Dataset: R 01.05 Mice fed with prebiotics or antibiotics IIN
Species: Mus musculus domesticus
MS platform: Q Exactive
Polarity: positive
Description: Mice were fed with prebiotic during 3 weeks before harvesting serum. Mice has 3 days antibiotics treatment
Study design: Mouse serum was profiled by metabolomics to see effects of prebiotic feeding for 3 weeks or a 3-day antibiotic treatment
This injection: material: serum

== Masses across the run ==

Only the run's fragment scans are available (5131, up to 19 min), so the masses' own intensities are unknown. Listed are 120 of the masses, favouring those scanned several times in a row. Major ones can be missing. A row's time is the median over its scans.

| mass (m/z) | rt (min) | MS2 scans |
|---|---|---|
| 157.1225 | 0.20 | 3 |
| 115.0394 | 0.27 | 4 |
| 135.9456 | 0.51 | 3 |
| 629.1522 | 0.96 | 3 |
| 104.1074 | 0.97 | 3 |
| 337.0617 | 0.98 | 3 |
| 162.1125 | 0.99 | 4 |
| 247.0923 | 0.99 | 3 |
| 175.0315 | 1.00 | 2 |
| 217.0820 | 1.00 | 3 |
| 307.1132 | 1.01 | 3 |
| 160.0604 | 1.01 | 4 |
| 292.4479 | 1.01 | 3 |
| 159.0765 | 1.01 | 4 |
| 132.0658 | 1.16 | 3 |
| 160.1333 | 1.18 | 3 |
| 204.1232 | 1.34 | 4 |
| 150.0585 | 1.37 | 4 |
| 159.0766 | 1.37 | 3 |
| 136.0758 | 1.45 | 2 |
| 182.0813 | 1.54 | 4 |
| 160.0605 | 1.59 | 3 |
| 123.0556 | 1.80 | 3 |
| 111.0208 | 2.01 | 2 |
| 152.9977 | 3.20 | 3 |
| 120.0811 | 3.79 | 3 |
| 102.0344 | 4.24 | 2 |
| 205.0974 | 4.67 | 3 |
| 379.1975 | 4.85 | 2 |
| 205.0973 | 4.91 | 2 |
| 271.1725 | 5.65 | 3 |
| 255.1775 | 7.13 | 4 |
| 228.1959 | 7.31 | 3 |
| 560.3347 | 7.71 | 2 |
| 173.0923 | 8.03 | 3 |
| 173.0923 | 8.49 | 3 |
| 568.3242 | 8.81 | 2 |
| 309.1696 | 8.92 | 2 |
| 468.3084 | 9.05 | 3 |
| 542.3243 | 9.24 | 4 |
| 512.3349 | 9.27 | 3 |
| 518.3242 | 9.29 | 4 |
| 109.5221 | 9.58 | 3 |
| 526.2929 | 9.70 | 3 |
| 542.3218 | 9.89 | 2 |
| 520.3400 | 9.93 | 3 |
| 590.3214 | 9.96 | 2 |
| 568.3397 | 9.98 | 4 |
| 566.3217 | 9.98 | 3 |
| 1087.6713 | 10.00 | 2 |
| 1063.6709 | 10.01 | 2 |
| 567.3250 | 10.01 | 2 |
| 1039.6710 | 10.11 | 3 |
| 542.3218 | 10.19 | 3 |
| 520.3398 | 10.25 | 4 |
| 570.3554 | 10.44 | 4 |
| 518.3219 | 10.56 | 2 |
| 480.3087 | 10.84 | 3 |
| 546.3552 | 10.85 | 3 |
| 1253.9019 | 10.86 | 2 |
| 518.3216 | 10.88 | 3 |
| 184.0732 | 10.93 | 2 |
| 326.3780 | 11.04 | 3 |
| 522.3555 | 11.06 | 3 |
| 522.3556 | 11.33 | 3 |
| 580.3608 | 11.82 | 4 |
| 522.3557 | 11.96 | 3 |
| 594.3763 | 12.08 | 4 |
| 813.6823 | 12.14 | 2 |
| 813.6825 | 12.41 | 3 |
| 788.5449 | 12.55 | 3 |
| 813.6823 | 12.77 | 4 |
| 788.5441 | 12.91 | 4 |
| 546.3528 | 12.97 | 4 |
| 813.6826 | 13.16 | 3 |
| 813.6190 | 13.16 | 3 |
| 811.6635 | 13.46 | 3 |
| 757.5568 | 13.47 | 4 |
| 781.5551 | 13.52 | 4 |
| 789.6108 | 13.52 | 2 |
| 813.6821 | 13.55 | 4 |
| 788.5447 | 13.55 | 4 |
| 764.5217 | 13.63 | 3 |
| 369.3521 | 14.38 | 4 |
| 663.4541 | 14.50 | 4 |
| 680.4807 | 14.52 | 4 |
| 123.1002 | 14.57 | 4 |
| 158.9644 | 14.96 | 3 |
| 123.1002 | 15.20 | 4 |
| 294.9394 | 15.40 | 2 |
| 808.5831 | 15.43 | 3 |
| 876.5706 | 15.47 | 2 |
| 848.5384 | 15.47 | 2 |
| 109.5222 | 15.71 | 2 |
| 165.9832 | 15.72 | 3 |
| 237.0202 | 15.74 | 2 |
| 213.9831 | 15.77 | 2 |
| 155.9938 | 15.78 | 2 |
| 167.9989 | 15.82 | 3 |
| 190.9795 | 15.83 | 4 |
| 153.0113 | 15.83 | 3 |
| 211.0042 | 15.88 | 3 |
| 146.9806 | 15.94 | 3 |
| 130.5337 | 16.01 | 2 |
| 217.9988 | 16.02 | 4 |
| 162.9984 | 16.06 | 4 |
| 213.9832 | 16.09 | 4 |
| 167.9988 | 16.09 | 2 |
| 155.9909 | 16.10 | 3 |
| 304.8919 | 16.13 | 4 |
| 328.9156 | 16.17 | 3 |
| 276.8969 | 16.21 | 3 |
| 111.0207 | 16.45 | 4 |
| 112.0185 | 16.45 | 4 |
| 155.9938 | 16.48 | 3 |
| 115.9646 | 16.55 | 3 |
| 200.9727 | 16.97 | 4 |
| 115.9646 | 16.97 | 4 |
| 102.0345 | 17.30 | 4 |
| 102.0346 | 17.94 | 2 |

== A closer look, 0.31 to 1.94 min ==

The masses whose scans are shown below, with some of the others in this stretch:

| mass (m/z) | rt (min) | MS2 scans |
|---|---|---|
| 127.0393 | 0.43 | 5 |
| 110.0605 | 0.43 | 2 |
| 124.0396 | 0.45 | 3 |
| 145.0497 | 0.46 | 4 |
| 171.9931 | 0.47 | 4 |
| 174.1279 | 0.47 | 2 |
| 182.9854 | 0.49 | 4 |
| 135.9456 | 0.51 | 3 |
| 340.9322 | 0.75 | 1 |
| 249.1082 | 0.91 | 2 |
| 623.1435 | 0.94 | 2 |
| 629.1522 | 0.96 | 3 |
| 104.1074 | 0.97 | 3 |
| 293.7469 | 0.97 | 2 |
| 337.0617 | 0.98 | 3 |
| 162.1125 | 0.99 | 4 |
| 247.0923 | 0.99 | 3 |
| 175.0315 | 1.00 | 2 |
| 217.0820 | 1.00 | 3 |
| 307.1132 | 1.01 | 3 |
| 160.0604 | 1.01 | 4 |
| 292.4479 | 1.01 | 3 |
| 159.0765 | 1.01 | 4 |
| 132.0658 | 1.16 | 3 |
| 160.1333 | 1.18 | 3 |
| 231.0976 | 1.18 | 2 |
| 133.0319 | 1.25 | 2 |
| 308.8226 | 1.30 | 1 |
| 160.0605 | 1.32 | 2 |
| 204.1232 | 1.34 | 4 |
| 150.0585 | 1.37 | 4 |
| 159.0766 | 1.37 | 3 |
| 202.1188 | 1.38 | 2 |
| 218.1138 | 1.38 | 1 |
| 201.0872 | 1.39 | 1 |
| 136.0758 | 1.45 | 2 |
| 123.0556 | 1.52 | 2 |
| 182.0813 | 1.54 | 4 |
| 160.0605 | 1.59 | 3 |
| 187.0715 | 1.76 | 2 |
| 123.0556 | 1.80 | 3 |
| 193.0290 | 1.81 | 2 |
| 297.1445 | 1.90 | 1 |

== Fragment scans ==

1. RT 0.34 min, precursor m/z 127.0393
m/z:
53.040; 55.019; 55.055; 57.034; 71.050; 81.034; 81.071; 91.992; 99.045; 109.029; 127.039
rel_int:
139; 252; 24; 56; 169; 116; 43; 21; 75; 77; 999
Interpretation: Composition C6H7O3+; not identified further.
Peaks: m/z 127.039 precursor | m/z 109.029 C6H5O2+ loss of H2O | m/z 99.045 C5H7O2+ loss of CO | m/z 81.034 C5H5O+ loss of CH2O2 | m/z 71.050 C4H7O+ loss of C2O2 | m/z 57.034 C3H5O+ loss of C3H2O2 | m/z 55.055 C4H7+ loss of C2O3 | m/z 55.019 C3H3O+ loss of C3H4O2 | m/z 53.040 C4H5+ loss of C2H2O3

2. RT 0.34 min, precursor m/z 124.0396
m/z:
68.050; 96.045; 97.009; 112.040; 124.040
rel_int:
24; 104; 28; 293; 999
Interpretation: Composition C6H6NO2+; not identified further.
Chance of each structure for C6H5NO2 [M+H]+: 5-hydroxypyridine-2-carbaldehyde, O=Cc1ccc(O)cn1: 7% | 3-hydroxypyridine-2-carbaldehyde, O=Cc1ncccc1O: 4% | 4-oxo-1H-pyridine-2-carbaldehyde, O=Cc1cc(=O)cc[nH]1: 4% | [1,3]dioxolo[4,5-b]pyridine, c1cnc2c(c1)OCO2: 4% | not listed: 81%
Peaks: m/z 124.040 precursor | m/z 96.045 C5H6NO+ loss of CO | m/z 68.050 C4H6N+ loss of C2O2

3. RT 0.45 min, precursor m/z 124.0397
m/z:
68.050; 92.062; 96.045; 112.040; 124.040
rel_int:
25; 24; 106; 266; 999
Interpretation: Composition C6H6NO2+; not identified further.
Chance of each structure for C6H5NO2 [M+H]+: 5-hydroxypyridine-2-carbaldehyde, O=Cc1ccc(O)cn1: 7% | 3-hydroxypyridine-2-carbaldehyde, O=Cc1ncccc1O: 4% | 4-oxo-1H-pyridine-2-carbaldehyde, O=Cc1cc(=O)cc[nH]1: 4% | [1,3]dioxolo[4,5-b]pyridine, c1cnc2c(c1)OCO2: 4% | not listed: 81%
Peaks: m/z 124.040 precursor | m/z 96.045 C5H6NO+ loss of CO | m/z 68.050 C4H6N+ loss of C2O2

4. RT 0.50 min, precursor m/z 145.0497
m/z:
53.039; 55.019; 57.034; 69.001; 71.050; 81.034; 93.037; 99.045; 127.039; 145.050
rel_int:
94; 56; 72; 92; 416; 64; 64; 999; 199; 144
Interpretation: Composition C6H9O4+; not identified further.
Peaks: m/z 145.050 precursor | m/z 127.039 C6H7O3+ loss of H2O | m/z 99.045 C5H7O2+ loss of CH2O2 | m/z 81.034 C5H5O+ loss of CH2O2 + H2O | m/z 71.050 C4H7O+ loss of C2H2O3 | m/z 57.034 C3H5O+ loss of C3H4O3 | m/z 55.019 C3H3O+ loss of C3H6O3 | m/z 53.039 C4H5+ loss of C2H4O4

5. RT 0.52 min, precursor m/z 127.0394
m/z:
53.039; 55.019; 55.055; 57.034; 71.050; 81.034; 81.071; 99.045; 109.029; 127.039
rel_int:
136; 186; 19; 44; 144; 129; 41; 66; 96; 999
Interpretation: Composition C6H7O3+; not identified further. Likely class: Pyrans.
Peaks: m/z 127.039 precursor | m/z 109.029 C6H5O2+ loss of H2O | m/z 99.045 C5H7O2+ loss of CO | m/z 81.034 C5H5O+ loss of CH2O2 | m/z 71.050 C4H7O+ loss of C2O2 | m/z 57.034 C3H5O+ loss of C3H2O2 | m/z 55.055 C4H7+ loss of C2O3 | m/z 55.019 C3H3O+ loss of C3H4O2 | m/z 53.039 C4H5+ loss of C2H2O3

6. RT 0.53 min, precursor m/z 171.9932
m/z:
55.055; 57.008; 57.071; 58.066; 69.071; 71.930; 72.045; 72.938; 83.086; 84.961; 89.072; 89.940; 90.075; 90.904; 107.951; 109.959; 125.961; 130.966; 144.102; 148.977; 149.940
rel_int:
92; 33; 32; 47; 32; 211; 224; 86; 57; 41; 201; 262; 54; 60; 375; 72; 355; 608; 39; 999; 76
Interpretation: Likely inorganic or metal-containing ion.

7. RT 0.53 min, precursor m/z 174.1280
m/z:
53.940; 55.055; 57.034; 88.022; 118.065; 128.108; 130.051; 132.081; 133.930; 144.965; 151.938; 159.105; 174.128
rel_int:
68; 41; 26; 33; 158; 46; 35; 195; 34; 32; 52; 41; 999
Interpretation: Composition C12H16N+; not identified further.
Chance of each structure for C12H15N [M+H]+: 2,2,4-Trimethyl-1,2-dihydroquinoline, CC1=CC(C)(C)Nc2ccccc21: 11% | 3-(2-methylpropyl)-1H-indole, CC(C)Cc1c[nH]c2ccccc12: 9% | 3-butyl-1H-indole, CCCCc1c[nH]c2ccccc12: 6% | not listed: 74%
Peaks: m/z 174.128 precursor | m/z 159.105 C11H13N+• | m/z 132.081 C9H10N+ loss of C3H6 | m/z 118.065 C8H8N+ loss of C4H8 | m/z 55.055 C4H7+ loss of C8H9N

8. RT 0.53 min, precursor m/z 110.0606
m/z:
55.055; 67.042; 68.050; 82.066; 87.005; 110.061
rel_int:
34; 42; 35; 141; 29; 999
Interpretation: Likely formula C6H7NO ([M+H]+, ion C6H8NO+).
Chance of each structure for C6H7NO [M+H]+: Cn1cccc1C=O: 12% | 5-methyl-2-methylidene-1H-pyrrol-3-one, C=C1NC(C)=CC1=O: 7% | 6-Methyl-3-hydroxypyridine, Cc1ccc(O)cn1: 5% | 2-methyl-1,3-oxazepine, CC1=NC=CC=CO1: 4% | 5,6-dihydro-4H-furo[2,3-b]pyrrole, c1cc2c(o1)NCC2: 4% | not listed: 68%
Peaks: m/z 110.061 precursor | m/z 82.066 C5H8N+ loss of CO | m/z 68.050 C4H6N+ loss of C2H2O | m/z 55.055 C4H7+ loss of C2HNO

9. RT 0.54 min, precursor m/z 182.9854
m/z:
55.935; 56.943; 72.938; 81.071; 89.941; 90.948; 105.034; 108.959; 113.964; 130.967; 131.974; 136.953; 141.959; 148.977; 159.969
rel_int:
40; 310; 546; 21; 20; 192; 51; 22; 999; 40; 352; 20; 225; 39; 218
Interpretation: Likely inorganic or metal-containing ion.

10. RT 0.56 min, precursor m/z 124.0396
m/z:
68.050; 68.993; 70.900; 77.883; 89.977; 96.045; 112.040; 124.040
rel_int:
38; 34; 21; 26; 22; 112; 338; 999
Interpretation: Composition C6H6NO2+; not identified further.
Chance of each structure for C6H5NO2 [M+H]+: 5-hydroxypyridine-2-carbaldehyde, O=Cc1ccc(O)cn1: 7% | 3-hydroxypyridine-2-carbaldehyde, O=Cc1ncccc1O: 4% | 4-oxo-1H-pyridine-2-carbaldehyde, O=Cc1cc(=O)cc[nH]1: 4% | [1,3]dioxolo[4,5-b]pyridine, c1cnc2c(c1)OCO2: 4% | not listed: 81%
Peaks: m/z 124.040 precursor | m/z 96.045 C5H6NO+ loss of CO | m/z 68.050 C4H6N+ loss of C2O2

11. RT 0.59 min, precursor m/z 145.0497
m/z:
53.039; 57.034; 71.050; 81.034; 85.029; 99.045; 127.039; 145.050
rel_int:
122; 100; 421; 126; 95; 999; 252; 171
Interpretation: Composition C6H9O4+; not identified further.
Peaks: m/z 145.050 precursor | m/z 127.039 C6H7O3+ loss of H2O | m/z 99.045 C5H7O2+ loss of CH2O2 | m/z 85.029 C4H5O2+ loss of C2H4O2 | m/z 81.034 C5H5O+ loss of CH2O2 + H2O | m/z 71.050 C4H7O+ loss of C2H2O3 | m/z 57.034 C3H5O+ loss of C3H4O3 | m/z 53.039 C4H5+ loss of C2H4O4

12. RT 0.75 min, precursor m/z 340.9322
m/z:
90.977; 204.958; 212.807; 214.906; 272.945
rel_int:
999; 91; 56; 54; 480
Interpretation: Likely inorganic or metal-containing ion.

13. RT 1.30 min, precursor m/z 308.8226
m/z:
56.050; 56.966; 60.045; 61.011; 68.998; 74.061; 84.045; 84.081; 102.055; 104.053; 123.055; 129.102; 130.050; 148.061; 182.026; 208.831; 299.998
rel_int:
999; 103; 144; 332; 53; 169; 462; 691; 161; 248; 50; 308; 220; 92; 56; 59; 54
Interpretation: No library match. No confident formula. By mass alone: 102.055 C4H8NO2+, 84.081 C5H10N+, 84.045 C4H6NO+, 74.061 C3H8NO+, 60.045 C2H6NO+, 56.050 C3H6N+. Possible markers: 84.081 (lysine or pipecolate immonium), 84.045 (glutamate or glutamine fragment).

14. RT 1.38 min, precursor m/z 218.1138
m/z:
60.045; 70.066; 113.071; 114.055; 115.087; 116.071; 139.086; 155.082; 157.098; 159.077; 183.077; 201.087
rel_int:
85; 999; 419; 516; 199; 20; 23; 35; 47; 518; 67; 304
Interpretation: C8H15N3O4, seen as [M+H]+. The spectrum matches Acetylcitrulline, CC(=O)NC(CCCNC(N)=O)C(=O)O (MSI level 2).
Peaks: m/z 201.087 C8H13N2O4+ loss of NH3 | m/z 183.077 C8H11N2O3+ loss of H2O + NH3 | m/z 159.077 C6H11N2O3+ (*C(CCCNC(N)=O)C(=O)O) | m/z 157.098 C7H13N2O2+ loss of CH3NO2 | m/z 155.082 C7H11N2O2+ loss of CH5NO2 | m/z 139.086 C7H11N2O+ loss of CH5NO3 | m/z 115.087 C5H11N2O+ loss of C3H5NO3 | m/z 114.055 C5H8NO2+ loss of C3H8N2O2 | m/z 113.071 C5H9N2O+ loss of C3H7NO3 | m/z 70.066 C4H8N+ loss of C4H8N2O4 | m/z 60.045 C2H6NO+ loss of C6H10N2O3

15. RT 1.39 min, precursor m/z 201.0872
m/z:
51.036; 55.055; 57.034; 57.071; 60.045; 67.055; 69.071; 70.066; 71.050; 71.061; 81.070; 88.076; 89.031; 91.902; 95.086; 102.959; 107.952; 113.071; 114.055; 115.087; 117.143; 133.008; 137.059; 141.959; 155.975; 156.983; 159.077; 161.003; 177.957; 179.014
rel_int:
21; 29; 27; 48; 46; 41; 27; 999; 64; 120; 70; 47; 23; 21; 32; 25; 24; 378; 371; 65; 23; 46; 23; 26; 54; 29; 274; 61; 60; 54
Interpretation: Appears at about the same time as scan 14, and together they fit one molecule, C8H15N3O4, as [M+H]+ there and [M+H-NH3]+ here. So this ion is probably C8H13N2O4+.
Peaks: m/z 159.077 C6H11N2O3+ loss of C2H2O | m/z 115.087 C5H11N2O+ loss of C3H2O3 | m/z 114.055 C5H8NO2+ loss of C3H5NO2 | m/z 113.071 C5H9N2O+ loss of C3H4O3 | m/z 88.076 C4H10NO+ loss of C4H3NO3 | m/z 81.070 C6H9+ loss of C2H4N2O4 | m/z 71.061 C3H7N2+ loss of C5H6O4 | m/z 71.050 C4H7O+ loss of C4H6N2O3 | m/z 70.066 C4H8N+ loss of C4H5NO4 | m/z 67.055 C5H7+ loss of C3H6N2O4 | m/z 60.045 C2H6NO+ loss of C6H7NO3 | m/z 57.071 C4H9+ loss of C4H4N2O4

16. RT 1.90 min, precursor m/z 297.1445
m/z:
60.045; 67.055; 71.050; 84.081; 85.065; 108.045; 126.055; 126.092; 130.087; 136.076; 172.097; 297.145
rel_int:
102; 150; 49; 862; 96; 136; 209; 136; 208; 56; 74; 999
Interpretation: Composition C14H21N2O5+; not identified further.
Chance of each structure: CC(=O)NC(CCCC[n+]1ccc(CO)c(O)c1)C(=O)O as [M]+: 10% | CC(=O)NC(CCCC[n+]1cc(O)cc(CO)c1)C(=O)O as [M]+: 8% | CC(=O)NC(CCCC[n+]1cc([O-])ccc1CO)C(=O)O as [M]+: 7% | not listed: 75%
Peaks: m/z 297.145 precursor | m/z 172.097 C8H14NO3+ loss of C6H7NO2 | m/z 136.076 C8H10NO+ loss of C6H11NO4 | m/z 130.087 C6H12NO2+ loss of C8H9NO3 | m/z 126.092 C7H12NO+ loss of C7H9NO4 | m/z 126.055 C6H8NO2+ loss of C8H13NO3 | m/z 108.045 C6H6NO+ loss of C8H15NO4 | m/z 85.065 C5H9O+ | m/z 84.081 C5H10N+ | m/z 71.050 C4H7O+ | m/z 67.055 C5H7+ | m/z 60.045 C2H6NO+

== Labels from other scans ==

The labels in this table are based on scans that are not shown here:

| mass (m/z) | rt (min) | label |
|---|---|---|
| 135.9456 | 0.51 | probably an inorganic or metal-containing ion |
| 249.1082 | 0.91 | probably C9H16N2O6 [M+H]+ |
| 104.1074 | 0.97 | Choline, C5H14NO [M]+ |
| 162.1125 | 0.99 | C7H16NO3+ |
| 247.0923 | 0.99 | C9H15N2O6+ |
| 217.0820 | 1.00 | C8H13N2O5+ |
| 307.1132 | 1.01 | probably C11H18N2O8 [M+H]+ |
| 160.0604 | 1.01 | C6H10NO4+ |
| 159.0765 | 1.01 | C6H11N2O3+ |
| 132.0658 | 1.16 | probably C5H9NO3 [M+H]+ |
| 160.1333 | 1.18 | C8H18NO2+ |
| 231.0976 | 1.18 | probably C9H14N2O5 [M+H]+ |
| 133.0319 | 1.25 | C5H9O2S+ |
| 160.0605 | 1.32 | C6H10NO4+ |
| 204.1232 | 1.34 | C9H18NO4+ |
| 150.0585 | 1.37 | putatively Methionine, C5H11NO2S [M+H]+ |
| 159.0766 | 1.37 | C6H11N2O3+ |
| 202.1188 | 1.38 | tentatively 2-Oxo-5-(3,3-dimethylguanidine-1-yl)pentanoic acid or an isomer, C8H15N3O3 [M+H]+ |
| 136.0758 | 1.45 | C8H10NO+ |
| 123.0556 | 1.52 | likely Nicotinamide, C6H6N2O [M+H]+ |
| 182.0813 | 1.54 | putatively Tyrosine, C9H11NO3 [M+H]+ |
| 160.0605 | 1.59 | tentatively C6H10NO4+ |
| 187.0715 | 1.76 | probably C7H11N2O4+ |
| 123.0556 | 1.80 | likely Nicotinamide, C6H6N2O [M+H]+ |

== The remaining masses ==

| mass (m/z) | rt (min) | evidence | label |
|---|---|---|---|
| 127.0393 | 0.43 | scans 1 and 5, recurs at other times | C6H7O3+ (perhaps background, or a peak's tail) |
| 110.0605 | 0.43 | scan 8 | probably C6H7NO [M+H]+ |
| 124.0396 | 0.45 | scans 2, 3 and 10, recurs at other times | C6H6NO2+ (perhaps background, or a peak's tail) |
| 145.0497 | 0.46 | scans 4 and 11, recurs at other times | C6H9O4+ (perhaps background, or a peak's tail) |
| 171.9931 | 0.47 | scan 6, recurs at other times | probably an inorganic or metal-containing ion (perhaps background, or a peak's tail) |
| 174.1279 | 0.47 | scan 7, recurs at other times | C12H16N+ (perhaps background, or a peak's tail) |
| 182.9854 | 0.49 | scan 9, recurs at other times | probably an inorganic or metal-containing ion (perhaps background, or a peak's tail) |
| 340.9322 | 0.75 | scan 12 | probably an inorganic or metal-containing ion |
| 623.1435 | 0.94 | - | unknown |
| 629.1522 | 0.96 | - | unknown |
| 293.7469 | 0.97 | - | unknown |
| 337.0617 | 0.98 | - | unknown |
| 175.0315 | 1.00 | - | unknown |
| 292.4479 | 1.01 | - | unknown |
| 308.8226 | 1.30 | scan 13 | unknown |
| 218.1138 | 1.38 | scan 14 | putatively Acetylcitrulline, C8H15N3O4 [M+H]+ |
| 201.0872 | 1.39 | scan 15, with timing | probably [M+H-NH3]+ of the molecule that gives 218.1138 (putatively Acetylcitrulline) |
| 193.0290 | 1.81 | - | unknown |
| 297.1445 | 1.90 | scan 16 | C14H21N2O5+ |

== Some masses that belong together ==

- At 1.38 min, 2 masses probably come from one molecule, putatively Acetylcitrulline (C8H15N3O4): 218.1138 [M+H]+ and 201.0872 [M+H-NH3]+.